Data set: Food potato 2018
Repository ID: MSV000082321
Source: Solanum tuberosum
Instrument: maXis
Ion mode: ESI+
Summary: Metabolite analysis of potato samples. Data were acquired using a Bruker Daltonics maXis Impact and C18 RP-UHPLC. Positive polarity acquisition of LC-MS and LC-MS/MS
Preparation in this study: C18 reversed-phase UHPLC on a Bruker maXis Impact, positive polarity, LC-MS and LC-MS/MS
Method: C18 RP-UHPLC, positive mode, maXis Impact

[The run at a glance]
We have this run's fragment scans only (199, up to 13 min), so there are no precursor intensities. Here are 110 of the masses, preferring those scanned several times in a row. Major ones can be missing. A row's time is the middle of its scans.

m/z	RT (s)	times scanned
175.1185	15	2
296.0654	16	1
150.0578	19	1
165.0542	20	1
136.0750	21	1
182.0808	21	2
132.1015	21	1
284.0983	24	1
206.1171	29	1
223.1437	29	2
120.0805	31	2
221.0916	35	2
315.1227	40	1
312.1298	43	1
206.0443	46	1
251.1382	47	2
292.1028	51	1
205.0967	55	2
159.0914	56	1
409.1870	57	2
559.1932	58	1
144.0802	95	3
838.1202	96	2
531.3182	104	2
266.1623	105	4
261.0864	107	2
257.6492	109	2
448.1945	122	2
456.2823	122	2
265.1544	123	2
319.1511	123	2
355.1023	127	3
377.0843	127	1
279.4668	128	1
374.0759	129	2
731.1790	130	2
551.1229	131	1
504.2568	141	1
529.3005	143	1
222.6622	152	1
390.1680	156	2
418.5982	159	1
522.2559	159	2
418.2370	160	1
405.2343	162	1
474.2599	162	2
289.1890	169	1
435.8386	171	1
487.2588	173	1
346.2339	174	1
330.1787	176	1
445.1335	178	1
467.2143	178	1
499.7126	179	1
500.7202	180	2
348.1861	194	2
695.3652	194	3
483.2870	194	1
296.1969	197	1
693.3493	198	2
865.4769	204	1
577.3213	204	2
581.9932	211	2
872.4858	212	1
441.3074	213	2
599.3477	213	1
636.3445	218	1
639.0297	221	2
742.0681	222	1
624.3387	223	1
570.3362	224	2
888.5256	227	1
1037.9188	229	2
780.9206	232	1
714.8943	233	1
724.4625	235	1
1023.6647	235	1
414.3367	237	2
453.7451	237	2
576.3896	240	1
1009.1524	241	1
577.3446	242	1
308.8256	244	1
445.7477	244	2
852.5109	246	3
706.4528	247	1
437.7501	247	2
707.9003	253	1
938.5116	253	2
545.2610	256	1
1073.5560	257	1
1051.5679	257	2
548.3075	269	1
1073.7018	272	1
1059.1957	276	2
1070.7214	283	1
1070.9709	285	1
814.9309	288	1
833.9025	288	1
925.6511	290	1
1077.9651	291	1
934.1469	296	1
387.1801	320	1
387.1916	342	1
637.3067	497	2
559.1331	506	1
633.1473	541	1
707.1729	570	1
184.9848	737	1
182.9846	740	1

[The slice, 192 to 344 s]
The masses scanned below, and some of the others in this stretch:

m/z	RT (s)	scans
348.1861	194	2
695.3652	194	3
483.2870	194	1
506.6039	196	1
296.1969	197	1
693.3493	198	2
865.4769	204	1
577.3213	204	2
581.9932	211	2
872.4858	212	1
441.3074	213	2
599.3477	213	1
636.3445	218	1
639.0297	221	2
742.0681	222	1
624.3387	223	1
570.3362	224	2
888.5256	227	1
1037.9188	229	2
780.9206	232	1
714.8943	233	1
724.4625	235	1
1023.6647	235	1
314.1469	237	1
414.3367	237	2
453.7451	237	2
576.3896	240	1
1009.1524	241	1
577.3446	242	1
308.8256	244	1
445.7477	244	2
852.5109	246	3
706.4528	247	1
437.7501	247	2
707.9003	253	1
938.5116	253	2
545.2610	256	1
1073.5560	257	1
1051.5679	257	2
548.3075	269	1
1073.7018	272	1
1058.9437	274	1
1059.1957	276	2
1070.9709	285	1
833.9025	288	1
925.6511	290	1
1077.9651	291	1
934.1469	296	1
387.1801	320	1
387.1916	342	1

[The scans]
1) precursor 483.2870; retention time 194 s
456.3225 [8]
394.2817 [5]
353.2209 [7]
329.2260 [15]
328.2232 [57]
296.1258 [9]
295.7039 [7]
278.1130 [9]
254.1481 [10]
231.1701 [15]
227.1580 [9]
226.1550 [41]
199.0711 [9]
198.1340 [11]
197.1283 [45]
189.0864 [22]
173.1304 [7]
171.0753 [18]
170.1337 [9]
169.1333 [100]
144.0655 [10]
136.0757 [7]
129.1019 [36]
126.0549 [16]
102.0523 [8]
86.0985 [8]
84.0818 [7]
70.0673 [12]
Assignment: Low-mass fragments fit 171.0753 C7H11N2O3+, 144.0655 C6H10NO3+, 136.0757 C8H10NO+, 126.0549 C6H8NO2+. Formula: undetermined. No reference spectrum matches.

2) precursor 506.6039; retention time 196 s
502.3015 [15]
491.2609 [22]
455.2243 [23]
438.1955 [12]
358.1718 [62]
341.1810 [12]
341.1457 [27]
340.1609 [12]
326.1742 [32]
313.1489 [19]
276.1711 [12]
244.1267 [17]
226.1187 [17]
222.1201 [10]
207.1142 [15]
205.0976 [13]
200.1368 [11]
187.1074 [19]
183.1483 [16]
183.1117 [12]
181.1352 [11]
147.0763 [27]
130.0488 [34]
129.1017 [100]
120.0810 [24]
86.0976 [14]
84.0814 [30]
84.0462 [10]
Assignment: Low-mass fragments fit 130.0488 C5H8NO3+, 120.0810 C8H10N+, 84.0814 C5H10N+. Formula: undetermined. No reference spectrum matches.

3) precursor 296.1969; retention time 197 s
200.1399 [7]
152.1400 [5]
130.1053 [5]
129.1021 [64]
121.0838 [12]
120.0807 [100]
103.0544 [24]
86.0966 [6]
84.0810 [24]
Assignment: Best ion formula, uncertain: C15H26N3O3+. This ion alone may not settle the call.
Peak assignments:
84.0810 = C5H10N+
86.0966 = C5H12N+
103.0544 = C8H7+
120.0807 = C8H10N+
129.1021 = C6H13N2O+

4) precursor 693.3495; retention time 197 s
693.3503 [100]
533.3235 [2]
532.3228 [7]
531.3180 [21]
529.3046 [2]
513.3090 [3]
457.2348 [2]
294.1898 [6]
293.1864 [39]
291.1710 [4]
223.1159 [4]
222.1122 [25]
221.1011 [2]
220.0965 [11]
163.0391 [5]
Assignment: Likely O=C(C=Cc1ccc(O)c(O)c1)NCCCN(CCCCNCCCNC(=O)CCc1ccc(O)c(O)c1)C(=O)CCc1ccc(O)c(O)c1 (C37H48N4O9, [M+H]+). Class: Phenols.
Possible structures for C37H48N4O9 [M+H]+ (probability):
O=C(C=Cc1ccc(O)c(O)c1)NCCCN(CCCCNCCCNC(=O)CCc1ccc(O)c(O)c1)C(=O)CCc1ccc(O)c(O)c1 74%
other 26%
Peak assignments:
163.0391 = C9H7O3+ caffeoyl acylium
220.0965 = C12H14NO3+
222.1122 = C12H16NO3+
291.1710 = C16H23N2O3+
293.1864 = C16H25N2O3+
513.3090 = C33H41N2O3+
529.3046 = C33H41N2O4+
693.3503 = C37H49N4O9+ (precursor)

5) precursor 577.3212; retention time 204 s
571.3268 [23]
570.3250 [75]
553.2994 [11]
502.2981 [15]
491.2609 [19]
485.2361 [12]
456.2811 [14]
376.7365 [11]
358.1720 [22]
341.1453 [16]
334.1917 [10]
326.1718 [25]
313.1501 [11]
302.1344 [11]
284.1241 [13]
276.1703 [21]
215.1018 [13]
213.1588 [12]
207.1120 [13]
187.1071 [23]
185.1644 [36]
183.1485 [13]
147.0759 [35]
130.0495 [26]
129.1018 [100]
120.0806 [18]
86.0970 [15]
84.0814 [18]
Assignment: Low-mass fragments fit 147.0759 C5H11N2O3+, 130.0495 C5H8NO3+, 120.0806 C8H10N+, 86.0970 C5H12N+, 84.0814 C5H10N+. Formula: undetermined. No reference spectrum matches.

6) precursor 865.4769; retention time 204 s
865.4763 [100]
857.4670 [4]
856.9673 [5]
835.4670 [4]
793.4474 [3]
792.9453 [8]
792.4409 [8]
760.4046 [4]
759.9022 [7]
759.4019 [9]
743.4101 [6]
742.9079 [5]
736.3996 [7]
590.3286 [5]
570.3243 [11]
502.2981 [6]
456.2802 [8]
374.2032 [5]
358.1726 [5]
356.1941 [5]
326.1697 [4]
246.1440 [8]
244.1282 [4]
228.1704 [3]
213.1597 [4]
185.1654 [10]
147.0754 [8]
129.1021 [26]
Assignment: Neutral losses: CH2O to 835.4670. Low-mass fragments fit 147.0754 C5H11N2O3+, 129.1021 C6H13N2O+. Formula: undetermined. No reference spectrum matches.

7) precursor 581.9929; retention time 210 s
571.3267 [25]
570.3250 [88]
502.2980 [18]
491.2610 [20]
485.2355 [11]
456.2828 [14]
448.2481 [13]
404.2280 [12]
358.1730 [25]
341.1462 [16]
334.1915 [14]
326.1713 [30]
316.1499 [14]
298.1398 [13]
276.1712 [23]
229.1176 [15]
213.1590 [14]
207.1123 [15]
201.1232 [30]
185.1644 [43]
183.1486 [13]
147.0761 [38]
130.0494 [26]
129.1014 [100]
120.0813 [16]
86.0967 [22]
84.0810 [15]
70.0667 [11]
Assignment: Low-mass fragments fit 130.0494 C5H8NO3+, 120.0813 C8H10N+, 86.0967 C5H12N+, 84.0810 C5H10N+. Formula: undetermined. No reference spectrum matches.

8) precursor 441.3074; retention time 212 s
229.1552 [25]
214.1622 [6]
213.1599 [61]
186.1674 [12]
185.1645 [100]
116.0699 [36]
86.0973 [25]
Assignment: C22H41N4O5+; most likely C22H40N4O5 as [M+H]+. No structure assigned.
Peak assignments:
116.0699 = C5H10NO2+
185.1645 = C10H21N2O+
213.1599 = C11H21N2O2+
229.1552 = C11H21N2O3+

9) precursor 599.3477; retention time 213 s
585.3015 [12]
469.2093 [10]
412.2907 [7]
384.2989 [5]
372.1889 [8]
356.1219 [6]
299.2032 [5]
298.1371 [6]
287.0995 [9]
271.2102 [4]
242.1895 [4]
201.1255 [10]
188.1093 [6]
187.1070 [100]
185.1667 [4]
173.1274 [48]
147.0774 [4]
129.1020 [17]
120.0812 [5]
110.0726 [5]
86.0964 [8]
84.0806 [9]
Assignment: Low-mass fragments fit 120.0812 C8H10N+, 86.0964 C5H12N+, 84.0806 C5H10N+. Formula: undetermined. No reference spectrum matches.

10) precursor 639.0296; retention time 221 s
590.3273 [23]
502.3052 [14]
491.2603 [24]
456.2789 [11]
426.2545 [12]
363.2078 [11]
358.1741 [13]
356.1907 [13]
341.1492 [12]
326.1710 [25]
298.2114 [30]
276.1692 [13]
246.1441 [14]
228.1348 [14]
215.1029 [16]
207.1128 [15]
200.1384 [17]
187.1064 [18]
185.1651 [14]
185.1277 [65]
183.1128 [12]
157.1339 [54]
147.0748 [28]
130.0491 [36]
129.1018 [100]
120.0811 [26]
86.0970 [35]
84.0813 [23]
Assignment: Low-mass fragments fit 157.1339 C8H17N2O+, 130.0491 C5H8NO3+, 120.0811 C8H10N+, 86.0970 C5H12N+, 84.0813 C5H10N+. Formula: undetermined. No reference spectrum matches.

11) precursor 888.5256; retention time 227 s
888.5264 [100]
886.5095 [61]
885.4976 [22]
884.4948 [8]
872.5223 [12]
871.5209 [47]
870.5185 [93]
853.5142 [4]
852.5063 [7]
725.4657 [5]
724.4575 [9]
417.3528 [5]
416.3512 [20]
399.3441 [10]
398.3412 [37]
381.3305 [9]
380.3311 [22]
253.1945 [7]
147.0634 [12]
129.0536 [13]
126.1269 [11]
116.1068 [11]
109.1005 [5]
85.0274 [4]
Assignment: Low-mass fragments fit 126.1269 C8H16N+, 109.1005 C8H13+. Formula: undetermined. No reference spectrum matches.

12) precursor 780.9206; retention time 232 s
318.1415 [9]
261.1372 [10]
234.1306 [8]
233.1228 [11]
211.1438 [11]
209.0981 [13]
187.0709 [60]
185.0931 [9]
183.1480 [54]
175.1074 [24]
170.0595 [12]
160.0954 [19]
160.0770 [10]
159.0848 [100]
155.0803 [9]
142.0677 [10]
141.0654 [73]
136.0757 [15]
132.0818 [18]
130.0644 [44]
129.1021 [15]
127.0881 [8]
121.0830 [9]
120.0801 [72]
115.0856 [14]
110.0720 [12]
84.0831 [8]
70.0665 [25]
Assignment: Low-mass fragments fit 136.0757 C8H10NO+, 130.0644 C9H8N+, 129.1021 C6H13N2O+, 120.0801 C8H10N+, 115.0856 C5H11N2O+. Formula: undetermined. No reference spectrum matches.

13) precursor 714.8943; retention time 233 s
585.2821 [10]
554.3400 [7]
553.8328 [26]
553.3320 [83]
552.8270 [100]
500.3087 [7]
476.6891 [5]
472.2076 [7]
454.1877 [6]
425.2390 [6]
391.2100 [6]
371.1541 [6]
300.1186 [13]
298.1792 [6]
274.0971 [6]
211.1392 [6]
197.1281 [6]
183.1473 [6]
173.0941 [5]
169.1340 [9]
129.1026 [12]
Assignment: Low-mass fragments fit 169.1340 C9H17N2O+, 129.1026 C6H13N2O+. Formula: undetermined. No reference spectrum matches.

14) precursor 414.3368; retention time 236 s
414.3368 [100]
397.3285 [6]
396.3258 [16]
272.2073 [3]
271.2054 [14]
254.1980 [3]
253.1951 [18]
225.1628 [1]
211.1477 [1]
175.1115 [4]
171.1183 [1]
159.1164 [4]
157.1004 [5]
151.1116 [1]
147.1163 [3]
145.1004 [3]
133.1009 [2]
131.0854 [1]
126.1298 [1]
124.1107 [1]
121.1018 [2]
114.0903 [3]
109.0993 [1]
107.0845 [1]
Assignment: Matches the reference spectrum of Solasodine. Formula C27H43NO2, ion [M+H]+, structure OC1CCC2(C)C(=CCC3C2CCC2(C)C3CC3OC4(CCC(C)CN4)C(C)C32)C1. Isomers are not excluded. Belongs to Lipids and lipid-like molecules / Steroids and steroid derivatives.
Peak assignments:
147.1163 = C11H15+
157.1004 = C12H13+
159.1164 = C12H15+
175.1115 = C12H15O+
211.1477 = C16H19+
253.1951 = C19H25+
271.2054 = C19H27O+
396.3258 = C27H42NO+
414.3368 = C27H44NO2+ (precursor)

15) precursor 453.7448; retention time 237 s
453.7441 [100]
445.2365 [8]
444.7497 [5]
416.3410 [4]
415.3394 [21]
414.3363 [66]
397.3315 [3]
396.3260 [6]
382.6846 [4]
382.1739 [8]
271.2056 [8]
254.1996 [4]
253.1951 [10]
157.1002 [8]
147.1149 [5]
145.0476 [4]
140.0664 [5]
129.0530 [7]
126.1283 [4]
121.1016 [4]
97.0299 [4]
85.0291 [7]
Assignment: Low-mass fragments fit 157.1002 C12H13+, 126.1283 C8H16N+, 121.1016 C9H13+, 85.0291 C4H5O2+. Formula: undetermined. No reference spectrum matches.

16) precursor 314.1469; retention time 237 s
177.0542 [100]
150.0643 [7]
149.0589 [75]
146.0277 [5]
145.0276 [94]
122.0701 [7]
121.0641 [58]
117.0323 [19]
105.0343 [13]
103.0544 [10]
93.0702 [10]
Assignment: Low-mass fragments fit 103.0544 C8H7+, 93.0702 C7H9+. Formula: undetermined. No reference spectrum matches.

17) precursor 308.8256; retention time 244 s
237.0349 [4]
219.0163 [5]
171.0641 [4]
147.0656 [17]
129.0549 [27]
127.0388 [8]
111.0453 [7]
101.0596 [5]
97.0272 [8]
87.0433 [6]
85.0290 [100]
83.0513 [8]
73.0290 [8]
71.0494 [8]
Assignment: Low-mass fragments fit 87.0433 C4H7O2+, 85.0290 C4H5O2+, 73.0290 C3H5O2+, 71.0494 C4H7O+. Formula: undetermined. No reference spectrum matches.

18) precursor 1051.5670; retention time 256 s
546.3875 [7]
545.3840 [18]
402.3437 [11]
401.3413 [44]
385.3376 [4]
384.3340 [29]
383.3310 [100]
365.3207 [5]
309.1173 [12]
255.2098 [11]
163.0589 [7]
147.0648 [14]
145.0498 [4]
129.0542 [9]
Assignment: Composition C51H87O22+; not identified further. Class: Steroids and steroid derivatives.
Peak assignments:
129.0542 = C6H9O3+
145.0498 = C6H9O4+
147.0648 = C6H11O4+
163.0589 = C6H11O5+
255.2098 = C19H27+
309.1173 = C12H21O9+
365.3207 = C27H41+
383.3310 = C27H43O+
401.3413 = C27H45O2+

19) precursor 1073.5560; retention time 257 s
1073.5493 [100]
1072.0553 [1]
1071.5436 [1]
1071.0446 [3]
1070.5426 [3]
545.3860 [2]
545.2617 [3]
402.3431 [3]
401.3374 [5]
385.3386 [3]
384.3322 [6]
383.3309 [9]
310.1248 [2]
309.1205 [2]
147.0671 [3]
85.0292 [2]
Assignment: Composition C51H86NaO22+; not identified further. This ion alone may not settle the call.

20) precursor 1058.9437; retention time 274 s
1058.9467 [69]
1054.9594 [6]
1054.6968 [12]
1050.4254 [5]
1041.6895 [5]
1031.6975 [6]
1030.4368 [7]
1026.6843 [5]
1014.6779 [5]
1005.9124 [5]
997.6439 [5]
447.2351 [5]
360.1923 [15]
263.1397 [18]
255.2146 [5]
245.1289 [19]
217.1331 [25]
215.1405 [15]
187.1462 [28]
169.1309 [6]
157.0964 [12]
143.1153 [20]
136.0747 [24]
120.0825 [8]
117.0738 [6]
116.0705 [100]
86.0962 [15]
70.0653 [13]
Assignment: Low-mass fragments fit 116.0705 C5H10NO2+, 86.0962 C5H12N+, 70.0653 C4H8N+. Formula: undetermined. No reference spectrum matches.

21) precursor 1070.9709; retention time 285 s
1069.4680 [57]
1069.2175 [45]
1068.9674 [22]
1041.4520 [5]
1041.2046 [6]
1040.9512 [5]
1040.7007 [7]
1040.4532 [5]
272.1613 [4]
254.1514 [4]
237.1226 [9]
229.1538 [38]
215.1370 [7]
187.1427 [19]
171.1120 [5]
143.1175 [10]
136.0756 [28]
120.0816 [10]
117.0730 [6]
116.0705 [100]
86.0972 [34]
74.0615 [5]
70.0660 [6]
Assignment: Low-mass fragments fit 136.0756 C8H10NO+, 116.0705 C5H10NO2+. Formula: undetermined. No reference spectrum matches.

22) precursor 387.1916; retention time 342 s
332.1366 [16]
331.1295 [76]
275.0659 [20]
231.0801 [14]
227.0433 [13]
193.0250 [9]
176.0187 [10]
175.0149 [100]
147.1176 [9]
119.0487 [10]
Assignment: Best ion formula, uncertain: C19H32O6P+.
Possible structures for C19H31O6P [M+H]+ (probability):
CC(C)(C)c1ccc(OP2(=O)OCC(CO)(CO)CO2)c(C(C)(C)C)c1 (in silico) 18%
other 82%
Peak assignments:
119.0487 = C8H7O+
175.0149 = C6H8O4P+
193.0250 = C6H10O5P+
275.0659 = C11H16O6P+
331.1295 = C15H24O6P+
332.1366 = C15H25O6P+•

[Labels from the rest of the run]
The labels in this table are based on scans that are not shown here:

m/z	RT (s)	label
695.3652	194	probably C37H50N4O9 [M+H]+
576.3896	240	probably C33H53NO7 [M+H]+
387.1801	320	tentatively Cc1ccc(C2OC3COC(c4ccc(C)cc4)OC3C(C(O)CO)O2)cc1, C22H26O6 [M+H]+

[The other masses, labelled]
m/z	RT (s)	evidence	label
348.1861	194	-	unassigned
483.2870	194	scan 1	unassigned
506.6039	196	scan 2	unassigned
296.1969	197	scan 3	tentatively C15H26N3O3+
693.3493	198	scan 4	likely O=C(C=Cc1ccc(O)c(O)c1)NCCCN(CCCCNCCCNC(=O)CCc1ccc(O)c(O)c1)C(=O)CCc1ccc(O)c(O)c1, C37H48N4O9 [M+H]+
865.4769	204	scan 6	unassigned
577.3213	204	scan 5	unassigned
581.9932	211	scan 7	unassigned
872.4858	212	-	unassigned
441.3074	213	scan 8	probably C22H40N4O5 [M+H]+
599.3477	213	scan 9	unassigned
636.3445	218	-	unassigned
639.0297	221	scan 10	unassigned
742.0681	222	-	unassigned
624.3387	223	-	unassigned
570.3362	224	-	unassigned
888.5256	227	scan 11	unassigned
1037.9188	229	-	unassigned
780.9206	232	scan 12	unassigned
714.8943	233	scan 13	unassigned
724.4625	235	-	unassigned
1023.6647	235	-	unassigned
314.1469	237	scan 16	unassigned
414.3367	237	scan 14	putatively Solasodine, C27H43NO2 [M+H]+
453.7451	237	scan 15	unassigned
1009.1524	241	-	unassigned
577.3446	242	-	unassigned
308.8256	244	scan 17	unassigned
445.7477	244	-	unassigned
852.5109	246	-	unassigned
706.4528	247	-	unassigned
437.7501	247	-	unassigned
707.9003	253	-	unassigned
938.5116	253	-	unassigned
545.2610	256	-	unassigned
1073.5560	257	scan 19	probably C51H86NaO22+
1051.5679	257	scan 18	C51H87O22+
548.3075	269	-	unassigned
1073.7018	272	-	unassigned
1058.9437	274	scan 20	unassigned
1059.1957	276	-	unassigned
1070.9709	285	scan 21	unassigned
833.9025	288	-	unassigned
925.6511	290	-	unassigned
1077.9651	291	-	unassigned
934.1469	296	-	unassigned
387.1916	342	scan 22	tentatively C19H32O6P+